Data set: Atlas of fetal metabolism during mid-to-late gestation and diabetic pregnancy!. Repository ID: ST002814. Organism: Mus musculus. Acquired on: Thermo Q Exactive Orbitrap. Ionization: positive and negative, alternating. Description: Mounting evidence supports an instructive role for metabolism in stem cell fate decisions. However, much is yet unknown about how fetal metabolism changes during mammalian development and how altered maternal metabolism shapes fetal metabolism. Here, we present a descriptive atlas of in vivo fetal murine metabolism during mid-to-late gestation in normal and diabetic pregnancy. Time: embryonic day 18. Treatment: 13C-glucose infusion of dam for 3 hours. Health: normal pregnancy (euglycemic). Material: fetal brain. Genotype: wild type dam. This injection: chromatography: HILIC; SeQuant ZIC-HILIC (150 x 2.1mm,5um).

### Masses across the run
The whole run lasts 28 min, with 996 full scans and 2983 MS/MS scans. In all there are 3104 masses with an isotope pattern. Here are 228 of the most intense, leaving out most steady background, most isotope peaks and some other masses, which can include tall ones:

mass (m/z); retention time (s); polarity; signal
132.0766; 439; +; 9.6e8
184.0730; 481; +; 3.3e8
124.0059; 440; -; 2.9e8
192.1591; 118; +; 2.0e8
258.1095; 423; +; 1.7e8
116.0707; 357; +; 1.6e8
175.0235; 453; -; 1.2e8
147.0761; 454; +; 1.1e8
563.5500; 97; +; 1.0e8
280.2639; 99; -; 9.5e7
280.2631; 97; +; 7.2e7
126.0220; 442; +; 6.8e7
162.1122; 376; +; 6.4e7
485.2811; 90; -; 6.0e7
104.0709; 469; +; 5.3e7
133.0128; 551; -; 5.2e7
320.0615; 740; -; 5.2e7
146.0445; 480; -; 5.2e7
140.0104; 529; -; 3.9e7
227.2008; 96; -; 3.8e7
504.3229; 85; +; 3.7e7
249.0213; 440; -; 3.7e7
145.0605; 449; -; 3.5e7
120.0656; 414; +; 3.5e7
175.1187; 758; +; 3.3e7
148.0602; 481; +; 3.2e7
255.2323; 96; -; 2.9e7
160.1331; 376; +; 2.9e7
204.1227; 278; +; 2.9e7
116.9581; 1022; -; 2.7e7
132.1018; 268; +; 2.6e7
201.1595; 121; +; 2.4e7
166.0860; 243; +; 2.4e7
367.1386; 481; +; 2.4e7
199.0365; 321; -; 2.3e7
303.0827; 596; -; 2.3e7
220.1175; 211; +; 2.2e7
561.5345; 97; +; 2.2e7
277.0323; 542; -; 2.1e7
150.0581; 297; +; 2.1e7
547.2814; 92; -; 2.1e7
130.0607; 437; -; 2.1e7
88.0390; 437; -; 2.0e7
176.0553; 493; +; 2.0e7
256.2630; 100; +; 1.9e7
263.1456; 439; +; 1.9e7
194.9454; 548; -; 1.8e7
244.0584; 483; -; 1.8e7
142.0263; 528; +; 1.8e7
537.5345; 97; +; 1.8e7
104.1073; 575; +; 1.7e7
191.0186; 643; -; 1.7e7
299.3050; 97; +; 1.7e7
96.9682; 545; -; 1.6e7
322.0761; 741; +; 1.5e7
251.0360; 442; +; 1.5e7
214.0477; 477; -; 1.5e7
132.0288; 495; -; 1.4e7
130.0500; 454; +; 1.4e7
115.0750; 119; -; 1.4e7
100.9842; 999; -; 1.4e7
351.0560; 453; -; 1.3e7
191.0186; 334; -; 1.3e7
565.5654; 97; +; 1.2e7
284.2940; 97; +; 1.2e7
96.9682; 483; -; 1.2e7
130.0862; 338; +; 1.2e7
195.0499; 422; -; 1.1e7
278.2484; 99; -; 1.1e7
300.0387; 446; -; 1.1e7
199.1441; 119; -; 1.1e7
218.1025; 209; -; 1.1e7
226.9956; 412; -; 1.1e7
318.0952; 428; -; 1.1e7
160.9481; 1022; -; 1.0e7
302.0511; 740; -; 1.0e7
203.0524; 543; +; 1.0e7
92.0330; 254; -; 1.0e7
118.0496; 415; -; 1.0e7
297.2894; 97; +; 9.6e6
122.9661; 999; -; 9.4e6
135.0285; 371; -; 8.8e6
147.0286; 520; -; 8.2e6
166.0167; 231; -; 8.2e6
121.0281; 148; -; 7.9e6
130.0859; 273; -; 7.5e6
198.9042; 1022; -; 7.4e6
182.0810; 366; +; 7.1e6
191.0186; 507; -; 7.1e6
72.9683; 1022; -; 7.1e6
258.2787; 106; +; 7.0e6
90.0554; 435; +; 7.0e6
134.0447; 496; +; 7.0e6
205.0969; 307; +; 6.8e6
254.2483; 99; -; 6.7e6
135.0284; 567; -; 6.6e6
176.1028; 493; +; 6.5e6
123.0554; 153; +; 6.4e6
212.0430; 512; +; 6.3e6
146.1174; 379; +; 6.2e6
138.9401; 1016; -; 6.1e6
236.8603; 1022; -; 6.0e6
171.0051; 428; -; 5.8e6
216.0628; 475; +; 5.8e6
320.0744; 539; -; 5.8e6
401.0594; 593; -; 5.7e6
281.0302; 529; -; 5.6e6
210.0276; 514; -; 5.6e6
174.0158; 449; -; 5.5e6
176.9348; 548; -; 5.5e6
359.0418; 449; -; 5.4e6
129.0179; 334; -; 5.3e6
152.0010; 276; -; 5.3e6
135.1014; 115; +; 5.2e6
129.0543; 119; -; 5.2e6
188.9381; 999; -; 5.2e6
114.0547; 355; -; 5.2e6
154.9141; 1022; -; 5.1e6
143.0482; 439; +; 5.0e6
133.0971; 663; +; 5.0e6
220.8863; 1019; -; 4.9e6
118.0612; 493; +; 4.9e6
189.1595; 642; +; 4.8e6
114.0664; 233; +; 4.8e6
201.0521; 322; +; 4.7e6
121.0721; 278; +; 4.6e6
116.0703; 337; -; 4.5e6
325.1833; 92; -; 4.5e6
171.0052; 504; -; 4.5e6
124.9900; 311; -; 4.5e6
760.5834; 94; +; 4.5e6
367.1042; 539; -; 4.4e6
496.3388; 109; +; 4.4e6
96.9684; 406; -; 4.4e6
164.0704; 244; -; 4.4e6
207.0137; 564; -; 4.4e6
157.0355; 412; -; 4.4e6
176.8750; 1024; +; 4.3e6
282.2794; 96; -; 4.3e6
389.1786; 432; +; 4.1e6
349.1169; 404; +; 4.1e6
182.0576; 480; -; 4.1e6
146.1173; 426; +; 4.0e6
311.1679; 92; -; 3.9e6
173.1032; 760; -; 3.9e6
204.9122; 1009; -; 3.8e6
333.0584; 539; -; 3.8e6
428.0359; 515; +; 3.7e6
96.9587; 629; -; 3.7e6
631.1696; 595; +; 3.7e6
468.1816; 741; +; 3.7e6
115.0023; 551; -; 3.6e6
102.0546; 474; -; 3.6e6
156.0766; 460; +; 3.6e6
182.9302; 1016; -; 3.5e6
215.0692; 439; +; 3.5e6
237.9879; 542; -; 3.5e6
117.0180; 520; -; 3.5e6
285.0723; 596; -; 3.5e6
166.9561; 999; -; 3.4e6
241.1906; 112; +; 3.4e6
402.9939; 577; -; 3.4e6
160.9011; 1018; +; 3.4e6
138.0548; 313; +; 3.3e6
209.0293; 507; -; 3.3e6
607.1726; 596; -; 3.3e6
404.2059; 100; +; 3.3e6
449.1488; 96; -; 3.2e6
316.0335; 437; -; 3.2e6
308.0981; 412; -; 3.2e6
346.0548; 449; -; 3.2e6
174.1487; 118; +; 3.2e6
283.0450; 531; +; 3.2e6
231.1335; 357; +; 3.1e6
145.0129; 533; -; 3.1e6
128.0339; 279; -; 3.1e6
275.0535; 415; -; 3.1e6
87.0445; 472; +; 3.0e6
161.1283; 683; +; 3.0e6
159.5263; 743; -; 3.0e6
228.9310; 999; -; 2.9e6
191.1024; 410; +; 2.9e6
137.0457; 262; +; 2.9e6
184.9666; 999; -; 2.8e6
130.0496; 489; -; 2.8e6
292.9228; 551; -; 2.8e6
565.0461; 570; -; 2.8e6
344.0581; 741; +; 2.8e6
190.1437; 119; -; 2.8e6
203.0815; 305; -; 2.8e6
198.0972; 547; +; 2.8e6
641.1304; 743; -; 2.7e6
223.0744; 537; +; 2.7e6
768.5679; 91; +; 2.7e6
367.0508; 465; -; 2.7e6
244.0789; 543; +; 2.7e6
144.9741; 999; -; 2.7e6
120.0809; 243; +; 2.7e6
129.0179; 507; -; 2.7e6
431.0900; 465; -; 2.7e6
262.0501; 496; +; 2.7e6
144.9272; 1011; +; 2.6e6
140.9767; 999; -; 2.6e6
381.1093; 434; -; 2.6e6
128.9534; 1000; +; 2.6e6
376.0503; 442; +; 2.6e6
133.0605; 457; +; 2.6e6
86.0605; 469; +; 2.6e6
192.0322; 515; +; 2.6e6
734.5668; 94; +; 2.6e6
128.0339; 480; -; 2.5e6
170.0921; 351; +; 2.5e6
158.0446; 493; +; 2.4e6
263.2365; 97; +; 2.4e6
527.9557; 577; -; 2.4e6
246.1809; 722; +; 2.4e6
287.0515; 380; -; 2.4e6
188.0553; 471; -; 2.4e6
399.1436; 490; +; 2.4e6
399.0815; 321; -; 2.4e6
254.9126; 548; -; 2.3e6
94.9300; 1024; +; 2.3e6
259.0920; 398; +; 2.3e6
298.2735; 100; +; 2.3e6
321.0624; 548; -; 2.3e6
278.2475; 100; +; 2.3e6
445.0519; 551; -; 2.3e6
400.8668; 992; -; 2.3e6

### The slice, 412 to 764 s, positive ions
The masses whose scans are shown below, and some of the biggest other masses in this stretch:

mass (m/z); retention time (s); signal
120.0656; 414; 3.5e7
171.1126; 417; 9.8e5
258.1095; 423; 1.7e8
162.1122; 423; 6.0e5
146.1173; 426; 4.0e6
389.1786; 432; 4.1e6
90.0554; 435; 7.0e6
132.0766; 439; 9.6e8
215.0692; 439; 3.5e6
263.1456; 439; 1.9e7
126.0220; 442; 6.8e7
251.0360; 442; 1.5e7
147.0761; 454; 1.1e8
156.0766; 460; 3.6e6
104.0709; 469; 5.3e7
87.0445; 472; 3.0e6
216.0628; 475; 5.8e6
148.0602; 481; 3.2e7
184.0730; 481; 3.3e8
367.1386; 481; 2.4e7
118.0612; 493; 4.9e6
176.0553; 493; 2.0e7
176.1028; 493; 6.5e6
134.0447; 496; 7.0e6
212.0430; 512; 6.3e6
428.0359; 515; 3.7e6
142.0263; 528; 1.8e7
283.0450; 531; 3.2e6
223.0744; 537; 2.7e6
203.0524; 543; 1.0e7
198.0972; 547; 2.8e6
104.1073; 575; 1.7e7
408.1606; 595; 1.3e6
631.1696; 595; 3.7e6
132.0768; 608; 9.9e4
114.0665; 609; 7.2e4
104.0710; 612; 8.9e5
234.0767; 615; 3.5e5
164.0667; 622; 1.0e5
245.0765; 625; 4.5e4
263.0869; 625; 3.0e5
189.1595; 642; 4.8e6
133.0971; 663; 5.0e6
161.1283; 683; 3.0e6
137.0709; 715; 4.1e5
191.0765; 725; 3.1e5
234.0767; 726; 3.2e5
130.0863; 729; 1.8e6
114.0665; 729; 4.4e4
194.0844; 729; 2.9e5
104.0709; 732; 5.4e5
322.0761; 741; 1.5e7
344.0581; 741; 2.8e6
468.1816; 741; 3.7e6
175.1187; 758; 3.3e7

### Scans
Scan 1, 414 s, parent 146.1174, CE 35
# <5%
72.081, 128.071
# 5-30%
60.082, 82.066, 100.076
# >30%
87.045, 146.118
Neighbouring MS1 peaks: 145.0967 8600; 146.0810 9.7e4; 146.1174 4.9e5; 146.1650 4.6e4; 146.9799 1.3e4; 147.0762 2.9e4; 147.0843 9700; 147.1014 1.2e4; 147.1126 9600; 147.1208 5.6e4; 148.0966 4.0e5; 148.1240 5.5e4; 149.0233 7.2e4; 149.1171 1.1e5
The ion is C7H16NO2+. (p = 1.00).
Peak formulas, by exact mass: 60.082 C3H10N+ (loss of C4H6O2) | 72.081 C4H10N+ (loss of C3H6O2) | 82.066 C5H8N+ | 87.045 C4H7O2+ (loss of C3H9N) | 100.076 C5H10NO+ (loss of C2H6O) | 146.118 precursor

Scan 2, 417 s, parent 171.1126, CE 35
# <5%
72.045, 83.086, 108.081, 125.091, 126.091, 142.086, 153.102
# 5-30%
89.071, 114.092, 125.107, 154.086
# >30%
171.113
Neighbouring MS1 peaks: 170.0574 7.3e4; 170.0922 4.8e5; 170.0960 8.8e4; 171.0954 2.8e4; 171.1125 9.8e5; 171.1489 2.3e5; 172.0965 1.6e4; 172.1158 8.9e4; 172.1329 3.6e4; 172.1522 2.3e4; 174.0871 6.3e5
The ion is C8H15N2O2+. (p = 0.99).
Peak formulas, by exact mass: 72.045 C3H6NO+ (loss of C5H9NO) | 83.086 C6H11+ (loss of C2H4N2O2) | 89.071 C3H9N2O+ (loss of C5H6O) | 108.081 C7H10N+ (loss of CH5NO2) | 114.092 C6H12NO+ (loss of C2H3NO) | 125.107 C7H13N2+ (loss of CH2O2) | 126.091 C7H12NO+ (loss of CH3NO) | 142.086 C7H12NO2+ (loss of CH3N) | 153.102 C8H13N2O+ (loss of H2O) | 154.086 C8H12NO2+ (loss of NH3) | 171.113 precursor
Possible structures for C8H14N2O2 [M+H]+ (probability): 1,5-diazecane-2,6-dione, O=C1CCCCNC(=O)CCN1, p=0.10 | not listed, p=0.90

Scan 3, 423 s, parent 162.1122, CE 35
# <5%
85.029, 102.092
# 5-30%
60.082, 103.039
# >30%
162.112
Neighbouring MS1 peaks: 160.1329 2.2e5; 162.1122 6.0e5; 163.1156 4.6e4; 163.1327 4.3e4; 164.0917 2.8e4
The ion is C7H16NO3+. (p = 1.00).
Peak formulas, by exact mass: 60.082 C3H10N+ | 85.029 C4H5O2+ | 102.092 C5H12NO+ (loss of C2H4O2) | 103.039 C4H7O3+ (loss of C3H9N) | 162.112 precursor

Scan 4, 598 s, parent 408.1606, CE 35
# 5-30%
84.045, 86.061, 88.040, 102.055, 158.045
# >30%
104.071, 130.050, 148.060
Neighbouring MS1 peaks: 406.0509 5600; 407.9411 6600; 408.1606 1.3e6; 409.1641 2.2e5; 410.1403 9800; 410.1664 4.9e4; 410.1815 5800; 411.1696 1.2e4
Low-mass fragments fit 130.050 C5H8NO3+, 104.071 C4H10NO2+, 102.055 C4H8NO2+, 88.040 C3H6NO2+, 86.061 C4H8NO+, 84.045 C4H6NO+. No confident formula. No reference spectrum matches.

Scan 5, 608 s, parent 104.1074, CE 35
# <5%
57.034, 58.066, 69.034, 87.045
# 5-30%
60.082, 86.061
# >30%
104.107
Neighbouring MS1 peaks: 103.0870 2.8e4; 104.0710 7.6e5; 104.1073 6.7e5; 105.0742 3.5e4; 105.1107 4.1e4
Likely Choline, C[N+](C)(C)CCO (C5H14NO, [M]+). The spectrum may be mixed.

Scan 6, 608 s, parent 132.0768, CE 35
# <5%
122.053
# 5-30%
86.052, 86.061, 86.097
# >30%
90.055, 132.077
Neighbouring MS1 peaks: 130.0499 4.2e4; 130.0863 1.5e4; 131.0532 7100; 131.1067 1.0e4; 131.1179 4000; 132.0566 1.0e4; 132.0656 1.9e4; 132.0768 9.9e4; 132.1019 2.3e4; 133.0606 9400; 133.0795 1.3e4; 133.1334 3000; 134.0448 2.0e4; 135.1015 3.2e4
Tentatively Creatine, CN(CC(=O)O)C(=N)N (C4H9N3O2, [M+H]+). (p = 0.68). Likely class: Carboxylic acids and derivatives.
Peak formulas, by exact mass: 90.055 C3H8NO2+ (loss of CH2N2) | 132.077 precursor
Possible structures for C4H9N3O2 [M+H]+ (probability): Creatine, CN(CC(=O)O)C(=N)N, p=0.68 | not listed, p=0.32

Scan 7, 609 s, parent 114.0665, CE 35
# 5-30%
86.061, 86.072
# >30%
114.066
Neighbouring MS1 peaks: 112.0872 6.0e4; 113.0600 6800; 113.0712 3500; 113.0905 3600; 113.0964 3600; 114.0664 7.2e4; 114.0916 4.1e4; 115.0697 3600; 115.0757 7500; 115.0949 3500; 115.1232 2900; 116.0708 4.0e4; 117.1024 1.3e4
C4H8N3O+; most likely C4H7N3O as [M+H]+. No structure assigned. (p = 0.84).
Peak formulas, by exact mass: 86.072 C3H8N3+ (loss of CO) | 114.066 precursor
Possible structures (probability): Creatinine, CN1CC(=O)NC1=N as [M+H]+, p=0.22 | Creatine, CN(CC(=O)O)C(=N)N as [M+H-H2O]+, p=0.05 | 2-amino-3-methylimidazol-4-ol, Cn1c(O)cnc1N as [M+H]+, p=0.03 | not listed, p=0.70

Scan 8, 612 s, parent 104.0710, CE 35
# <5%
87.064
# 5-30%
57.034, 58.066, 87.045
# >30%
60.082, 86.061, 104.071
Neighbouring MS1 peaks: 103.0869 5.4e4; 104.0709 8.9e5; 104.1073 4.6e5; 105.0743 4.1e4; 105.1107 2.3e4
Likely 3-aminoisobutanoic acid, CC(CN)C(=O)O (C4H9NO2, [M+H]+). (p = 0.72).
Peak formulas, by exact mass: 57.034 C3H5O+ (loss of CH5NO) | 58.066 C3H8N+ (loss of CH2O2) | 60.082 C3H10N+ (loss of CO2) | 86.061 C4H8NO+ (loss of H2O) | 87.045 C4H7O2+ (loss of NH3) | 104.071 precursor
Possible structures for C4H9NO2 [M+H]+ (probability): 3-aminoisobutanoic acid, CC(CN)C(=O)O, p=0.72 | not listed, p=0.28

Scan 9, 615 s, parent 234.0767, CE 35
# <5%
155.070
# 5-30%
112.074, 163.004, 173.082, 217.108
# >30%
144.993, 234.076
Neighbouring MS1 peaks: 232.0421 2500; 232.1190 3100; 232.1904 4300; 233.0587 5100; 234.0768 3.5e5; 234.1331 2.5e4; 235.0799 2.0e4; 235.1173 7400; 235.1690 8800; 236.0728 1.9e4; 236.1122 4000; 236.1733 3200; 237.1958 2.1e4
Tentatively C[N+](C)(CCO)CCCS(=O)(=O)[O-] (C7H17NO4S, [M+Na]+). (p = 0.59).
Peak formulas, by exact mass: 112.074 C4H11NNaO+ | 144.993 C3H6NaO3S+ (loss of C4H11NO) | 163.004 C3H8NaO4S+ (loss of C4H9N) | 234.076 precursor
Possible structures for C7H17NO4S [M+Na]+ (probability): C[N+](C)(CCO)CCCS(=O)(=O)[O-], p=0.59 | not listed, p=0.41

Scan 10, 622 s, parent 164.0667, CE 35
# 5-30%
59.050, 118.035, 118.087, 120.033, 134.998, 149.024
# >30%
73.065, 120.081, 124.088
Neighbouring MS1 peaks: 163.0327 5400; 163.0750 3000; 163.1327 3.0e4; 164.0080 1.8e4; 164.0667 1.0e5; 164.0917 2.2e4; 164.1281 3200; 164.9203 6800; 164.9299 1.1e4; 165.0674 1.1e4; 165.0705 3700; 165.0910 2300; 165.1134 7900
No confident formula. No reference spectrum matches.

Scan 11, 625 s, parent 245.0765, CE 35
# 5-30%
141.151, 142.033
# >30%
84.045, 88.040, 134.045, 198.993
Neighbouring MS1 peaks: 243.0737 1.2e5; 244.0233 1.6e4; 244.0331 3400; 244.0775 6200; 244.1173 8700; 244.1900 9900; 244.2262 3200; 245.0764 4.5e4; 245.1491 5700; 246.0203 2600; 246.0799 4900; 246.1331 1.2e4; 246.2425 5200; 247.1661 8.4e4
Best ion formula, uncertain: C9H13N2O6+. (p = 0.68). Likely class: Carboxylic acids and derivatives.
Peak formulas, by exact mass: 84.045 C4H6NO+ | 88.040 C3H6NO2+ | 134.045 C4H8NO4+
Possible structures for C9H12N2O6 [M+H]+ (probability): PyroGlu-Asp, O=C(O)CC(NC(=O)C1CCC(=O)N1)C(=O)O, p=0.11 | O=C(O)CN(CC(=O)O)C(=O)C1CCC(=O)N1, p=0.09 | not listed, p=0.80

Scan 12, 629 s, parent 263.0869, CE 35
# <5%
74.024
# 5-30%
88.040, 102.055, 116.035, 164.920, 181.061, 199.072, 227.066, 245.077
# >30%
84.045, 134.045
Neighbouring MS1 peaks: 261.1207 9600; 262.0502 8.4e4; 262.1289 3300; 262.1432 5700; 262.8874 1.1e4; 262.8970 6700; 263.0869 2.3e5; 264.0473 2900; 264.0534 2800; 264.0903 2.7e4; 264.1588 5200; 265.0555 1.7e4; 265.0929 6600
[M+H]+ of C9H14N2O7; probably NC(CCC(=O)O)C(=O)NC(CC(=O)O)C(=O)O or a near isomer. (p = 0.70). Likely class: Carboxylic acids and derivatives.
Peak formulas, by exact mass: 74.024 C2H4NO2+ | 84.045 C4H6NO+ | 88.040 C3H6NO2+ | 102.055 C4H8NO2+ | 116.035 C4H6NO3+ | 134.045 C4H8NO4+ | 181.061 C8H9N2O3+ | 199.072 C8H11N2O4+ (loss of CH2O2 + H2O) | 227.066 C9H11N2O5+ (loss of 2 H2O) | 245.077 C9H13N2O6+ (loss of H2O)

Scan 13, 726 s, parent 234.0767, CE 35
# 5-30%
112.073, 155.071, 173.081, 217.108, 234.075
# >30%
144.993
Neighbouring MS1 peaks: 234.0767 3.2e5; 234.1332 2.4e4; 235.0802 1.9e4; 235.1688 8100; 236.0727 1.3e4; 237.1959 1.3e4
Tentatively C[N+](C)(CCO)CCCS(=O)(=O)[O-] (C7H17NO4S, [M+Na]+). (p = 0.59). Likely class: Organic sulfonic acids and derivatives.
Peak formulas, by exact mass: 112.073 C4H11NNaO+ | 144.993 C3H6NaO3S+ (loss of C4H11NO) | 234.075 precursor
Possible structures for C7H17NO4S [M+Na]+ (probability): C[N+](C)(CCO)CCCS(=O)(=O)[O-], p=0.59 | not listed, p=0.41

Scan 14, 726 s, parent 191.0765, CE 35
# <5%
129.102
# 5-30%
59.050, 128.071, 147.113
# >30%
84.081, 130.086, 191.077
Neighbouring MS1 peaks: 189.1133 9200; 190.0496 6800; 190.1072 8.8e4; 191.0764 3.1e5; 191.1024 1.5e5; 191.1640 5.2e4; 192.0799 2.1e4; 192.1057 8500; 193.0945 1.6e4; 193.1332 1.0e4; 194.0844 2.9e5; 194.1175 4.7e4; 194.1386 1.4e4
No confident formula. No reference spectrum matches.

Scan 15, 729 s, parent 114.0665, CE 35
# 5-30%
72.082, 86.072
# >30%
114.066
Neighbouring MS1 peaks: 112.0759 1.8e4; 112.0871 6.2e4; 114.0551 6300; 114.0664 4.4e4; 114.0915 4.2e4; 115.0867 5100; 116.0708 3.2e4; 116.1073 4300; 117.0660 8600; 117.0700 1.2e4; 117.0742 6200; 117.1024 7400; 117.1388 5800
C4H8N3O+; most likely C4H7N3O as [M+H]+. No structure assigned. This scan alone may not settle the call. (p = 0.78) The spectrum may be mixed.
Peak formulas, by exact mass: 86.072 C3H8N3+ (loss of CO) | 114.066 precursor
Possible structures (probability): Creatinine, CN1CC(=O)NC1=N as [M+H]+, p=0.39 | Creatine, CN(CC(=O)O)C(=N)N as [M+H-H2O]+, p=0.05 | 2-amino-3-methylimidazol-4-ol, Cn1c(O)cnc1N as [M+H]+, p=0.03 | not listed, p=0.53

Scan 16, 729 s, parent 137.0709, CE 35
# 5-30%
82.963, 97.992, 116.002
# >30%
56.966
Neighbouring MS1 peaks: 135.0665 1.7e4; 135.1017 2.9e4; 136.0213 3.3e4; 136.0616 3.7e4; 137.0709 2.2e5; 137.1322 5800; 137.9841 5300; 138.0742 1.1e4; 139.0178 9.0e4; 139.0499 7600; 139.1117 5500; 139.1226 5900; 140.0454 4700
The ion is C7H9N2O+. This scan alone may not settle the call. Much of the strong signal is not assigned to this ion.

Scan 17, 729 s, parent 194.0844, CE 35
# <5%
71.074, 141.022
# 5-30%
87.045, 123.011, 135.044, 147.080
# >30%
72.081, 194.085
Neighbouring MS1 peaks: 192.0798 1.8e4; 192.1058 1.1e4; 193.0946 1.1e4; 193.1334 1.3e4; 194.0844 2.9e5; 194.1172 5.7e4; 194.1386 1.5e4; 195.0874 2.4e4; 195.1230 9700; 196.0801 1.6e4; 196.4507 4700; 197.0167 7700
Best ion formula, uncertain: C7H16NO3S+. (p = 0.77).
Peak formulas, by exact mass: 72.081 C4H10N+ | 87.045 C4H7O2+ | 123.011 C3H7O3S+ (loss of C4H9N) | 194.085 precursor

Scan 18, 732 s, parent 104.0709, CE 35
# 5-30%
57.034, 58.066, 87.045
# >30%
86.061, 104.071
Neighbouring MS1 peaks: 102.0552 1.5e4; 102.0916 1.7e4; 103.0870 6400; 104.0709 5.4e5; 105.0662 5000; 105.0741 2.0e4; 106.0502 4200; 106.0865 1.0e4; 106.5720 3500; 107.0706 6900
Tentatively 3-aminoisobutanoic acid, CC(CN)C(=O)O (C4H9NO2, [M+H]+). (p = 0.62).
Peak formulas, by exact mass: 57.034 C3H5O+ (loss of CH5NO) | 58.066 C3H8N+ (loss of CH2O2) | 86.061 C4H8NO+ (loss of H2O) | 87.045 C4H7O2+ (loss of NH3) | 104.071 precursor
Possible structures for C4H9NO2 [M+H]+ (probability): 3-aminoisobutanoic acid, CC(CN)C(=O)O, p=0.62 | not listed, p=0.38

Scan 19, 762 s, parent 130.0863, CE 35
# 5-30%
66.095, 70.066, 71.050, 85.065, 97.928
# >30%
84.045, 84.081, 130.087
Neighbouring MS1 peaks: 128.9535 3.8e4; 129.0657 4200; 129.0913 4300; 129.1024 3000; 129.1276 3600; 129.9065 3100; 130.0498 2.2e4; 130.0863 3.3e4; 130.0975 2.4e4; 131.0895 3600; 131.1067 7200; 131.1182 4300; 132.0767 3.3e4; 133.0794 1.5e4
Tentatively Pipecolic acid, O=C(O)C1CCCCN1 (C6H11NO2, [M+H]+). (p = 0.68) The spectrum may be mixed.
Peak formulas, by exact mass: 70.066 C4H8N+ (loss of C2H4O2) | 71.050 C4H7O+ (loss of C2H5NO) | 84.045 C4H6NO+ (loss of C2H6O) | 84.081 C5H10N+ (loss of CH2O2) | 85.065 C5H9O+ (loss of CH3NO) | 130.087 precursor
Possible structures for C6H11NO2 [M+H]+ (probability): Pipecolic acid, O=C(O)C1CCCCN1, p=0.68 | not listed, p=0.32

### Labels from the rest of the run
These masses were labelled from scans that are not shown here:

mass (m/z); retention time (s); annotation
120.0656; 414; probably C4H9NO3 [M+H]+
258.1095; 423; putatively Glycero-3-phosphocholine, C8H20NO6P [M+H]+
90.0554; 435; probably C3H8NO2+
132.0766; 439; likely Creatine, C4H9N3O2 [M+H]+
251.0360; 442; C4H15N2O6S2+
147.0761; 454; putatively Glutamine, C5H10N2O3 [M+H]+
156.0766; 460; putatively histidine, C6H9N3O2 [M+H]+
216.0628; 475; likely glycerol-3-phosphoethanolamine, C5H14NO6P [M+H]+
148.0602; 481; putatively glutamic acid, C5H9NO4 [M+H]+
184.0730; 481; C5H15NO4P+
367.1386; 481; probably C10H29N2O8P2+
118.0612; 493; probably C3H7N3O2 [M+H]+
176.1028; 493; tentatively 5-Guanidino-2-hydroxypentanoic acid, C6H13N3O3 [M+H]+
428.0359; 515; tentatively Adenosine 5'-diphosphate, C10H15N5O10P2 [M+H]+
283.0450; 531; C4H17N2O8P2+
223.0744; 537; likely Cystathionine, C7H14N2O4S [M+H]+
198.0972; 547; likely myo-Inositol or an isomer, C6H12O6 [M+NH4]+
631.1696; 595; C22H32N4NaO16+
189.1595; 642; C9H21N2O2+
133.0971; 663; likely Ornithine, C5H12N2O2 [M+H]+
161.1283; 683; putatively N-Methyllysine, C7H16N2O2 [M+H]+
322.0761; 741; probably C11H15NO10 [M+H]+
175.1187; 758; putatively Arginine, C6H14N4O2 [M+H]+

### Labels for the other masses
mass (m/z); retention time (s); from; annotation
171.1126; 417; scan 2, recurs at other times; C8H15N2O2+ (perhaps background, or a peak's tail)
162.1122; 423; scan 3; C7H16NO3+
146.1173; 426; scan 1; C7H16NO2+
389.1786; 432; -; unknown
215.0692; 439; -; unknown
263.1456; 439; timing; probably [2M+H]+ of the molecule that gives 132.0766 (likely Creatine)
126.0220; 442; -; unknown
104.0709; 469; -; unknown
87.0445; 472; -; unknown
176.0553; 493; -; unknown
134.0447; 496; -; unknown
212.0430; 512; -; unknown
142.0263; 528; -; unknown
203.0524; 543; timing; probably [M+Na]+ of the molecule that gives 198.0972 (likely myo-Inositol or an isomer)
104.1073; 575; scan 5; likely Choline, C5H14NO [M]+ (the spectrum may be mixed)
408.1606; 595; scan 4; unknown
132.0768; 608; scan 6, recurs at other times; tentatively Creatine, C4H9N3O2 [M+H]+ (perhaps background, or a peak's tail)
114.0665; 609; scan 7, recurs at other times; probably C4H7N3O [M+H]+ (perhaps background, or a peak's tail)
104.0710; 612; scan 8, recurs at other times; likely 3-aminoisobutanoic acid, C4H9NO2 [M+H]+ (perhaps background, or a peak's tail)
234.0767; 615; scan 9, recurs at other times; tentatively C[N+](C)(CCO)CCCS(=O)(=O)[O-], C7H17NO4S [M+Na]+, usually a lab contaminant (perhaps background, or a peak's tail)
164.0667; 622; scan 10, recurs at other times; unknown (perhaps background, or a peak's tail)
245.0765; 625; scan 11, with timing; probably [M+H-H2O]+ of the molecule that gives 263.0869 (likely NC(CCC(=O)O)C(=O)NC(CC(=O)O)C(=O)O or an isomer)
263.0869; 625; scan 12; likely NC(CCC(=O)O)C(=O)NC(CC(=O)O)C(=O)O or an isomer, C9H14N2O7 [M+H]+
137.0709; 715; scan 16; probably C7H9N2O+ (the spectrum may be mixed)
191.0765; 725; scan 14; unknown
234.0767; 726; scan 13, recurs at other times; tentatively C[N+](C)(CCO)CCCS(=O)(=O)[O-], C7H17NO4S [M+Na]+, usually a lab contaminant (perhaps background, or a peak's tail)
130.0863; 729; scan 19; tentatively Pipecolic acid, C6H11NO2 [M+H]+ (the spectrum may be mixed)
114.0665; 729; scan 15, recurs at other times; probably C4H7N3O [M+H]+ (the spectrum may be mixed) (perhaps background, or a peak's tail)
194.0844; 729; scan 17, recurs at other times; tentatively C7H16NO3S+ (perhaps background, or a peak's tail)
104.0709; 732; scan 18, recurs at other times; tentatively 3-aminoisobutanoic acid, C4H9NO2 [M+H]+ (perhaps background, or a peak's tail)
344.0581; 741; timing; probably [M+Na]+ of the molecule that gives 322.0761 (C11H15NO10)
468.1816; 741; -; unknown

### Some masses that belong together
- At 439 s, 2 masses probably come from one molecule, likely Creatine (C4H9N3O2): 132.0766 [M+H]+ and 263.1456 [2M+H]+.
- At 547 s, 2 masses probably come from one molecule, likely myo-Inositol or an isomer (C6H12O6): 198.0972 [M+NH4]+ and 203.0524 [M+Na]+.
- At 625 s, 2 masses probably come from one molecule, likely NC(CCC(=O)O)C(=O)NC(CC(=O)O)C(=O)O or an isomer (C9H14N2O7): 263.0869 [M+H]+ and 245.0765 [M+H-H2O]+.
- At 741 s, 2 masses probably come from one molecule, C11H15NO10: 322.0761 [M+H]+ and 344.0581 [M+Na]+.